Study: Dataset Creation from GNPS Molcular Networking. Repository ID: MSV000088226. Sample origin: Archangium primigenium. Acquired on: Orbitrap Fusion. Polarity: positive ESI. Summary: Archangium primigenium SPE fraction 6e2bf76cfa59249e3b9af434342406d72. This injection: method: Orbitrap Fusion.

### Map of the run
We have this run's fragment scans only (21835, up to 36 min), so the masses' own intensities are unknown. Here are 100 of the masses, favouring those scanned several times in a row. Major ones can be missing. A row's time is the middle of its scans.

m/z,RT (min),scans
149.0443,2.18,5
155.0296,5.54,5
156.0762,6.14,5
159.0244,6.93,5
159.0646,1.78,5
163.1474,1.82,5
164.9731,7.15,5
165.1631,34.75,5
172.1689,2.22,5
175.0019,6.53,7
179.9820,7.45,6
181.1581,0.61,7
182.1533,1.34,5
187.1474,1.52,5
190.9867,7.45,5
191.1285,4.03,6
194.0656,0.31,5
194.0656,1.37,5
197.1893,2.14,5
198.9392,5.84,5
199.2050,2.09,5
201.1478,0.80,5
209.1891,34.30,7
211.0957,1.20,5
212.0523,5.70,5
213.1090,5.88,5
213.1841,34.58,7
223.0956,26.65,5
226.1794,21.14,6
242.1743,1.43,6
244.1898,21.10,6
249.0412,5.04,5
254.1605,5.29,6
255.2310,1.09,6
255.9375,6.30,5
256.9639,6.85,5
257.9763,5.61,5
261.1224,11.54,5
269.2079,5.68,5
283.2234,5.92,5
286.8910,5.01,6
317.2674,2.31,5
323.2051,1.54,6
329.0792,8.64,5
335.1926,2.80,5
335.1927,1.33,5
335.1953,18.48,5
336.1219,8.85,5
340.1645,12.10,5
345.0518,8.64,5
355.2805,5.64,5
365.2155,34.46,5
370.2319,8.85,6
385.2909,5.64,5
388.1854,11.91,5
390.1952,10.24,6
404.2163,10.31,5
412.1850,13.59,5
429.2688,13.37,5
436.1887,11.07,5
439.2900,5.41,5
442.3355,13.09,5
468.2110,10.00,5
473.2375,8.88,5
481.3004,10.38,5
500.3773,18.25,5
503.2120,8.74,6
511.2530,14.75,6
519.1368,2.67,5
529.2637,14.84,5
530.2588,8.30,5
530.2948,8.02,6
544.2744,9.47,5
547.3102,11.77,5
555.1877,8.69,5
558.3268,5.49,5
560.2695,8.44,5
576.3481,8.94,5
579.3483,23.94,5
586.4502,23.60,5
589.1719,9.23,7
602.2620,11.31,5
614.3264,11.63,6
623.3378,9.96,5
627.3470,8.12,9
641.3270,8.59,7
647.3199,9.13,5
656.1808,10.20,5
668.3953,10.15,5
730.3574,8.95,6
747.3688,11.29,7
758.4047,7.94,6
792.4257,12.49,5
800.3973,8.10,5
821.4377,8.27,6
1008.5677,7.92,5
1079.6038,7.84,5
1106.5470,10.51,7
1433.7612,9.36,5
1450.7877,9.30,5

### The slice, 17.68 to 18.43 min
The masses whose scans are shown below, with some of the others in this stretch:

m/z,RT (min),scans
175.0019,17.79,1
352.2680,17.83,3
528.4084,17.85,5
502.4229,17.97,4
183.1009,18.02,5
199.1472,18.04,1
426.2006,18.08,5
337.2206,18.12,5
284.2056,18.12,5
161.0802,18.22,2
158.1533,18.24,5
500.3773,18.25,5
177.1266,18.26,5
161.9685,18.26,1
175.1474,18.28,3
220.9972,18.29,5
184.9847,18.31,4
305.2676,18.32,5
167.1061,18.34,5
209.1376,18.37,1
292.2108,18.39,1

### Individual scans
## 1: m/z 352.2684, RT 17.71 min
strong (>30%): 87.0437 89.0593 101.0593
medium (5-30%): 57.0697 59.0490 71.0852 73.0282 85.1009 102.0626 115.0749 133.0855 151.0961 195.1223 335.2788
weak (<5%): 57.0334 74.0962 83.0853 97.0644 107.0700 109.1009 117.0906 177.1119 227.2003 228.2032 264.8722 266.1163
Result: C17H38NO6+; most likely C17H34O6 as [M+NH4]+. No structure assigned. Confidence 0.90.
Fragment ions:
227.2003: C14H27O2+
195.1223: C8H19O5+
177.1119: C8H17O4+
151.0961: C6H15O4+
133.0855: C6H13O3+
117.0906: C6H13O2+
115.0749: C6H11O2+
107.0700: C4H11O3+
101.0593: C5H9O2+
97.0644: C6H9O+
89.0593: C4H9O2+
87.0437: C4H7O2+
85.1009: C6H13+
73.0282: C3H5O2+
71.0852: C5H11+
59.0490: C3H7O+
57.0697: C4H9+

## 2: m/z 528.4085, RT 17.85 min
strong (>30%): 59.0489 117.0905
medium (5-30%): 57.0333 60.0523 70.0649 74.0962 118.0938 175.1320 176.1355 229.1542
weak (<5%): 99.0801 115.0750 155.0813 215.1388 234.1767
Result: C26H58NO9+; most likely C26H54O9 as [M+NH4]+. No structure assigned. Confidence 0.94. Likely class: Organooxygen compounds.
Possible structures for C26H54O9 [M+NH4]+ (probability):
36% CCOC(C)COC(C)COC(C)COC(C)COC(C)COC(C)COC(C)COC(C)CO
16% CCOCC(C)OCC(C)OCC(C)OCC(C)OCC(C)OCC(C)OCC(C)OCC(C)O
48% something else
Fragment ions:
175.1320: C9H19O3+
117.0905: C6H13O2+
59.0489: C3H7O+
57.0333: C3H5O+

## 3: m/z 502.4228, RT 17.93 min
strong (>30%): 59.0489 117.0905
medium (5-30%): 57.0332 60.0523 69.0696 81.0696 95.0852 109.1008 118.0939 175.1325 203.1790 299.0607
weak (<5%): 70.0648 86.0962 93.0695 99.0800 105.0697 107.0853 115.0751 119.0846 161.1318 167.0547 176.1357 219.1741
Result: C32H56NO3+; most likely C32H52O3 as [M+NH4]+. No structure assigned. Confidence 0.90.
Fragment ions:
203.1790: C15H23+
175.1325: C9H19O3+
117.0905: C6H13O2+
115.0751: C6H11O2+
109.1008: C8H13+
107.0853: C8H11+
105.0697: C8H9+
95.0852: C7H11+
81.0696: C6H9+
69.0696: C5H9+
59.0489: C3H7O+
57.0332: C3H5O+

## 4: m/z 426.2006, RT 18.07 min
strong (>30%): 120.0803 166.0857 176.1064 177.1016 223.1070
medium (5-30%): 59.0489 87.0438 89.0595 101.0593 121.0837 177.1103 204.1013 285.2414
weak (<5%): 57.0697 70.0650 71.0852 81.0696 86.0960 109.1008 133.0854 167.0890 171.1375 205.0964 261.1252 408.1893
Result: C23H28N3O5+; most likely C23H27N3O5 as [M+H]+. No structure assigned. Confidence 1.00.
Possible structures for C23H27N3O5 [M+H]+ (probability):
10% CCC(=O)NC(Cc1ccccc1)C(=O)NCC(=O)NC(Cc1ccccc1)C(=O)O (in silico)
90% something else
Fragment ions:
408.1893: C23H26N3O4+ (H2O lost)
223.1070: C11H15N2O3+
204.1013: C12H14NO2+
177.1016: C10H13N2O+
176.1064: C11H14NO+
166.0857: C9H12NO2+
120.0803: C8H10N+
101.0593: C5H9O2+
87.0438: C4H7O2+
71.0852: C5H11+
59.0489: C3H7O+

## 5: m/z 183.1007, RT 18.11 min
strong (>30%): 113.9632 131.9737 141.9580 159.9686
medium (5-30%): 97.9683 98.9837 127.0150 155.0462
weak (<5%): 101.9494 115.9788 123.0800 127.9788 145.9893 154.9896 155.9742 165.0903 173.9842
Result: Best ion formula, uncertain: C10H15O3+. The call may need more than this one scan. Much of the strong signal is not assigned to this ion.

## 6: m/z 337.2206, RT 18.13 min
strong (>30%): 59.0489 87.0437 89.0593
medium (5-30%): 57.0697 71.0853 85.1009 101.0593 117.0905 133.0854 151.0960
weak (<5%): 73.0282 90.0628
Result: C16H33O7+; most likely C16H32O7 as [M+H]+. No structure assigned. Confidence 0.87.
Fragment ions:
151.0960: C6H15O4+
133.0854: C6H13O3+
117.0905: C6H13O2+
101.0593: C5H9O2+
89.0593: C4H9O2+
87.0437: C4H7O2+
85.1009: C6H13+
71.0853: C5H11+
59.0489: C3H7O+
57.0697: C4H9+

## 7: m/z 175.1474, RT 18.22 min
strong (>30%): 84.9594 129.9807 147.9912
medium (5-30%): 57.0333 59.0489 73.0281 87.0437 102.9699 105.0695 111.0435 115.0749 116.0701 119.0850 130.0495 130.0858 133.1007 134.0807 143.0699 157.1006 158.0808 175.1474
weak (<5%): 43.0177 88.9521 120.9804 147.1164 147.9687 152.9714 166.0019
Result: Best ion formula, uncertain: C13H19+. The call may need more than this one scan. Much of the strong signal is not assigned to this ion.

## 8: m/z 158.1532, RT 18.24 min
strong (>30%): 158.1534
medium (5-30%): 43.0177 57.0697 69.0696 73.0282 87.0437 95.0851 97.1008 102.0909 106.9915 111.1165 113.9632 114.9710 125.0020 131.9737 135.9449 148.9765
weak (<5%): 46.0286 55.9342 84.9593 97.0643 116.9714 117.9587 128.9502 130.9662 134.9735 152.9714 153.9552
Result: C9H20NO+; most likely C9H19NO as [M+H]+. No structure assigned.

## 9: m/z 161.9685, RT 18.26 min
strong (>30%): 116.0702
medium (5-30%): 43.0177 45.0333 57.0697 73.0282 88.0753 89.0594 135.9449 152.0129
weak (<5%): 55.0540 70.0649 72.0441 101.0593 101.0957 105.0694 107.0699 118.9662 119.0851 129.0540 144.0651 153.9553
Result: No formula scored well. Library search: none.

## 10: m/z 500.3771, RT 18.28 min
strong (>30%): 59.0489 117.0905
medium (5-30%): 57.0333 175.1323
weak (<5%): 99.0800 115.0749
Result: [M+NH4]+ of C24H50O9: PPG (8), CC(O)COC(C)COC(C)COC(C)COC(C)COC(C)COC(C)COC(C)CO, or an isomer much like it. Confidence 0.98.
Possible structures for C24H50O9 [M+NH4]+ (probability):
36% PPG (8), CC(O)COC(C)COC(C)COC(C)COC(C)COC(C)COC(C)COC(C)CO
6% CC(O)COC(C)COC(C)COC(C)COCC(C)OCC(C)OCC(C)OCC(C)O
58% something else
Fragment ions:
175.1323: C9H19O3+
117.0905: C6H13O2+
115.0749: C6H11O2+
59.0489: C3H7O+
57.0333: C3H5O+

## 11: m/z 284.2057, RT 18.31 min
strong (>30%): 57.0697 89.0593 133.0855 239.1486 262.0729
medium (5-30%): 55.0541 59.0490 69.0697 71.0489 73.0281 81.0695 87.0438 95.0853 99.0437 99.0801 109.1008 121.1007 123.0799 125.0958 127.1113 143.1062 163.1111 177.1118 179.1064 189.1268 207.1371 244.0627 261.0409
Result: Best ion formula, uncertain: C12H30NO6+. The call may need more than this one scan. Confidence 0.75.
Possible structures for C12H26O6 [M+NH4]+ (probability):
34% 3,6,9,12,15-Pentaoxaheptadecan-1-ol, CCOCCOCCOCCOCCOCCO
66% something else
Fragment ions:
239.1486: C10H23O6+ (C2H7N lost)
143.1062: C8H15O2+
133.0855: C6H13O3+
127.1113: C8H15O+
125.0958: C8H13O+
123.0799: C8H11O+
121.1007: C9H13+
109.1008: C8H13+
99.0801: C6H11O+
99.0437: C5H7O2+
95.0853: C7H11+
89.0593: C4H9O2+
87.0438: C4H7O2+
81.0695: C6H9+
73.0281: C3H5O2+
71.0489: C4H7O+
69.0697: C5H9+
59.0490: C3H7O+
57.0697: C4H9+
55.0541: C4H7+

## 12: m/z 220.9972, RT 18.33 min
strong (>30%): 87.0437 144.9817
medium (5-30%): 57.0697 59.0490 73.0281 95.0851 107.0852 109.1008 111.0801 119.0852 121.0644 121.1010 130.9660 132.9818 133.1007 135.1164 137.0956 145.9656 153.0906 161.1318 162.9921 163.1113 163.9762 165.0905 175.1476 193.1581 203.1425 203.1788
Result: Precursor loses C2H5NO2 to 145.9656. Small ions: 73.0281 C3H5O2+. No formula scored well. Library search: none.

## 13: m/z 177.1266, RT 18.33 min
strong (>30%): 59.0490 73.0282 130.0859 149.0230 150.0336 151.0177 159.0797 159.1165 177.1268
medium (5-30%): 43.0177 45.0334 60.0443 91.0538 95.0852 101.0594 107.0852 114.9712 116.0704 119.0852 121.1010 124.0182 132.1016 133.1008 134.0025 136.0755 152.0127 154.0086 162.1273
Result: C12H17O+; most likely C12H16O as [M+H]+. No structure assigned.

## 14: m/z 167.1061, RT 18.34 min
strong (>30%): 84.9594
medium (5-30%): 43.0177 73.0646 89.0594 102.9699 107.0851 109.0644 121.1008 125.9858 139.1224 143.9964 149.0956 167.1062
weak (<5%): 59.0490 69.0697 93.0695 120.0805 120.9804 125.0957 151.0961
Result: C10H15O2+; most likely C10H14O2 as [M+H]+. No structure assigned. Much of the strong signal is not assigned to this ion.

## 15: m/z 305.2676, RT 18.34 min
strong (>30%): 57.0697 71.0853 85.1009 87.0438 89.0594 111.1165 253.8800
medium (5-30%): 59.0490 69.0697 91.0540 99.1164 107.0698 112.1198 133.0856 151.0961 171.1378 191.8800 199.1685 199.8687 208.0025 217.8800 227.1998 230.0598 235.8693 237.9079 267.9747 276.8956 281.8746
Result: C17H37O4+; most likely C17H36O4 as [M+H]+. No structure assigned. Confidence 0.98. Likely class: Organooxygen compounds.
Possible structures for C17H36O4 [M+H]+ (probability):
16% 2-[2-(2-undecoxyethoxy)ethoxy]ethanol, CCCCCCCCCCCOCCOCCOCCO
84% something else
Fragment ions:
227.1998: C14H27O2+
151.0961: C6H15O4+
111.1165: C8H15+
107.0698: C4H11O3+
99.1164: C7H15+
91.0540: C7H7+
87.0438: C4H7O2+
85.1009: C6H13+
71.0853: C5H11+
69.0697: C5H9+
59.0490: C3H7O+
57.0697: C4H9+

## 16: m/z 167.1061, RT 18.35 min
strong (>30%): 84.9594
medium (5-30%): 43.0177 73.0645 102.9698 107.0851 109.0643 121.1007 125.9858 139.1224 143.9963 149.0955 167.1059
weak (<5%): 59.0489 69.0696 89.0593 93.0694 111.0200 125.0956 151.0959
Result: C10H15O2+; most likely C10H14O2 as [M+H]+. No structure assigned. Much of the strong signal is not assigned to this ion.

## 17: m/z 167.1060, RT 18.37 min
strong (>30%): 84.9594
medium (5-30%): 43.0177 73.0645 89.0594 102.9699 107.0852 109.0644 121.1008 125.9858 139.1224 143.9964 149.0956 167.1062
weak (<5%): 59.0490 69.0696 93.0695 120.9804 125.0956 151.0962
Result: C10H15O2+; most likely C10H14O2 as [M+H]+. No structure assigned. Much of the strong signal is not assigned to this ion.

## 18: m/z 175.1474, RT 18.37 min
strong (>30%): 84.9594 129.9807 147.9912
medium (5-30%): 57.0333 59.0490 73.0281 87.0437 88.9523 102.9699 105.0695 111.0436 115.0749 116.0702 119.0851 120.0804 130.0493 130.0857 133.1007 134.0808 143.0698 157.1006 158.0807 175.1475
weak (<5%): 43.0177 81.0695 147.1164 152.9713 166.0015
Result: Best ion formula, uncertain: C13H19+. The call may need more than this one scan. Much of the strong signal is not assigned to this ion.

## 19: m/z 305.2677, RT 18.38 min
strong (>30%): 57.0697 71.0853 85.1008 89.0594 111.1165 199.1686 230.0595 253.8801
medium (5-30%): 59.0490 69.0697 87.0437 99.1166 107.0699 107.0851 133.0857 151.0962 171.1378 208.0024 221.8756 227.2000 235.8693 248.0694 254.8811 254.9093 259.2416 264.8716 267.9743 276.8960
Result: C17H37O4+; most likely C17H36O4 as [M+H]+. No structure assigned. Confidence 0.98.
Possible structures for C17H36O4 [M+H]+ (probability):
16% 2-[2-(2-undecoxyethoxy)ethoxy]ethanol, CCCCCCCCCCCOCCOCCOCCO
84% something else
Fragment ions:
227.2000: C14H27O2+
151.0962: C6H15O4+
111.1165: C8H15+
107.0851: C8H11+
107.0699: C4H11O3+
99.1166: C7H15+
87.0437: C4H7O2+
85.1008: C6H13+
71.0853: C5H11+
69.0697: C5H9+
59.0490: C3H7O+
57.0697: C4H9+

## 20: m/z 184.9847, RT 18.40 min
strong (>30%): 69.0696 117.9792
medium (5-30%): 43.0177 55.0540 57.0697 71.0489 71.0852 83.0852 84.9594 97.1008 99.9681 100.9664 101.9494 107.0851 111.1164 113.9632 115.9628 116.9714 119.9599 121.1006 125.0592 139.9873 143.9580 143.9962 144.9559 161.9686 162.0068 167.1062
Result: Small ions: 43.0177 C2H3O+. No formula scored well. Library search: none.

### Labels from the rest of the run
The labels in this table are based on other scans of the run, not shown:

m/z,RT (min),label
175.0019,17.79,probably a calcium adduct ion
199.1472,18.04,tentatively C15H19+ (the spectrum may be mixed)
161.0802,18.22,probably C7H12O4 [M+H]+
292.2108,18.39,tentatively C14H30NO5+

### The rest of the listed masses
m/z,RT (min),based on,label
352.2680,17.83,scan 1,probably C17H34O6 [M+NH4]+
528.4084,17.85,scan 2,probably C26H54O9 [M+NH4]+
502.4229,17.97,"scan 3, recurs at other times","probably C32H52O3 [M+NH4]+ (perhaps background, or a peak's tail)"
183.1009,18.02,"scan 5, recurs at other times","tentatively C10H15O3+ (the spectrum may be mixed) (perhaps background, or a peak's tail)"
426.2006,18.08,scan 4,probably C23H27N3O5 [M+H]+
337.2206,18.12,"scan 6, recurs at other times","probably C16H32O7 [M+H]+ (perhaps background, or a peak's tail)"
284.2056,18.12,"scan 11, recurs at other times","tentatively C12H30NO6+ (perhaps background, or a peak's tail)"
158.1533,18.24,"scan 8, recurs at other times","probably C9H19NO [M+H]+ (perhaps background, or a peak's tail)"
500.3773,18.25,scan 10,"PPG (8) or an isomer, C24H50O9 [M+NH4]+, usually a lab contaminant"
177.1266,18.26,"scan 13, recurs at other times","probably C12H16O [M+H]+ (perhaps background, or a peak's tail)"
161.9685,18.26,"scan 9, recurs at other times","unknown (perhaps background, or a peak's tail)"
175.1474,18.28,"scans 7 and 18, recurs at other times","tentatively C13H19+ (the spectrum may be mixed) (perhaps background, or a peak's tail)"
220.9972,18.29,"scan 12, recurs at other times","unknown (perhaps background, or a peak's tail)"
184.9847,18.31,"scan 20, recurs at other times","unknown (perhaps background, or a peak's tail)"
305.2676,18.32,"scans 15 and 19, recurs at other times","probably C17H36O4 [M+H]+ (perhaps background, or a peak's tail)"
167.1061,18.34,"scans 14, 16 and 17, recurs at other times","probably C10H14O2 [M+H]+ (the spectrum may be mixed) (perhaps background, or a peak's tail)"
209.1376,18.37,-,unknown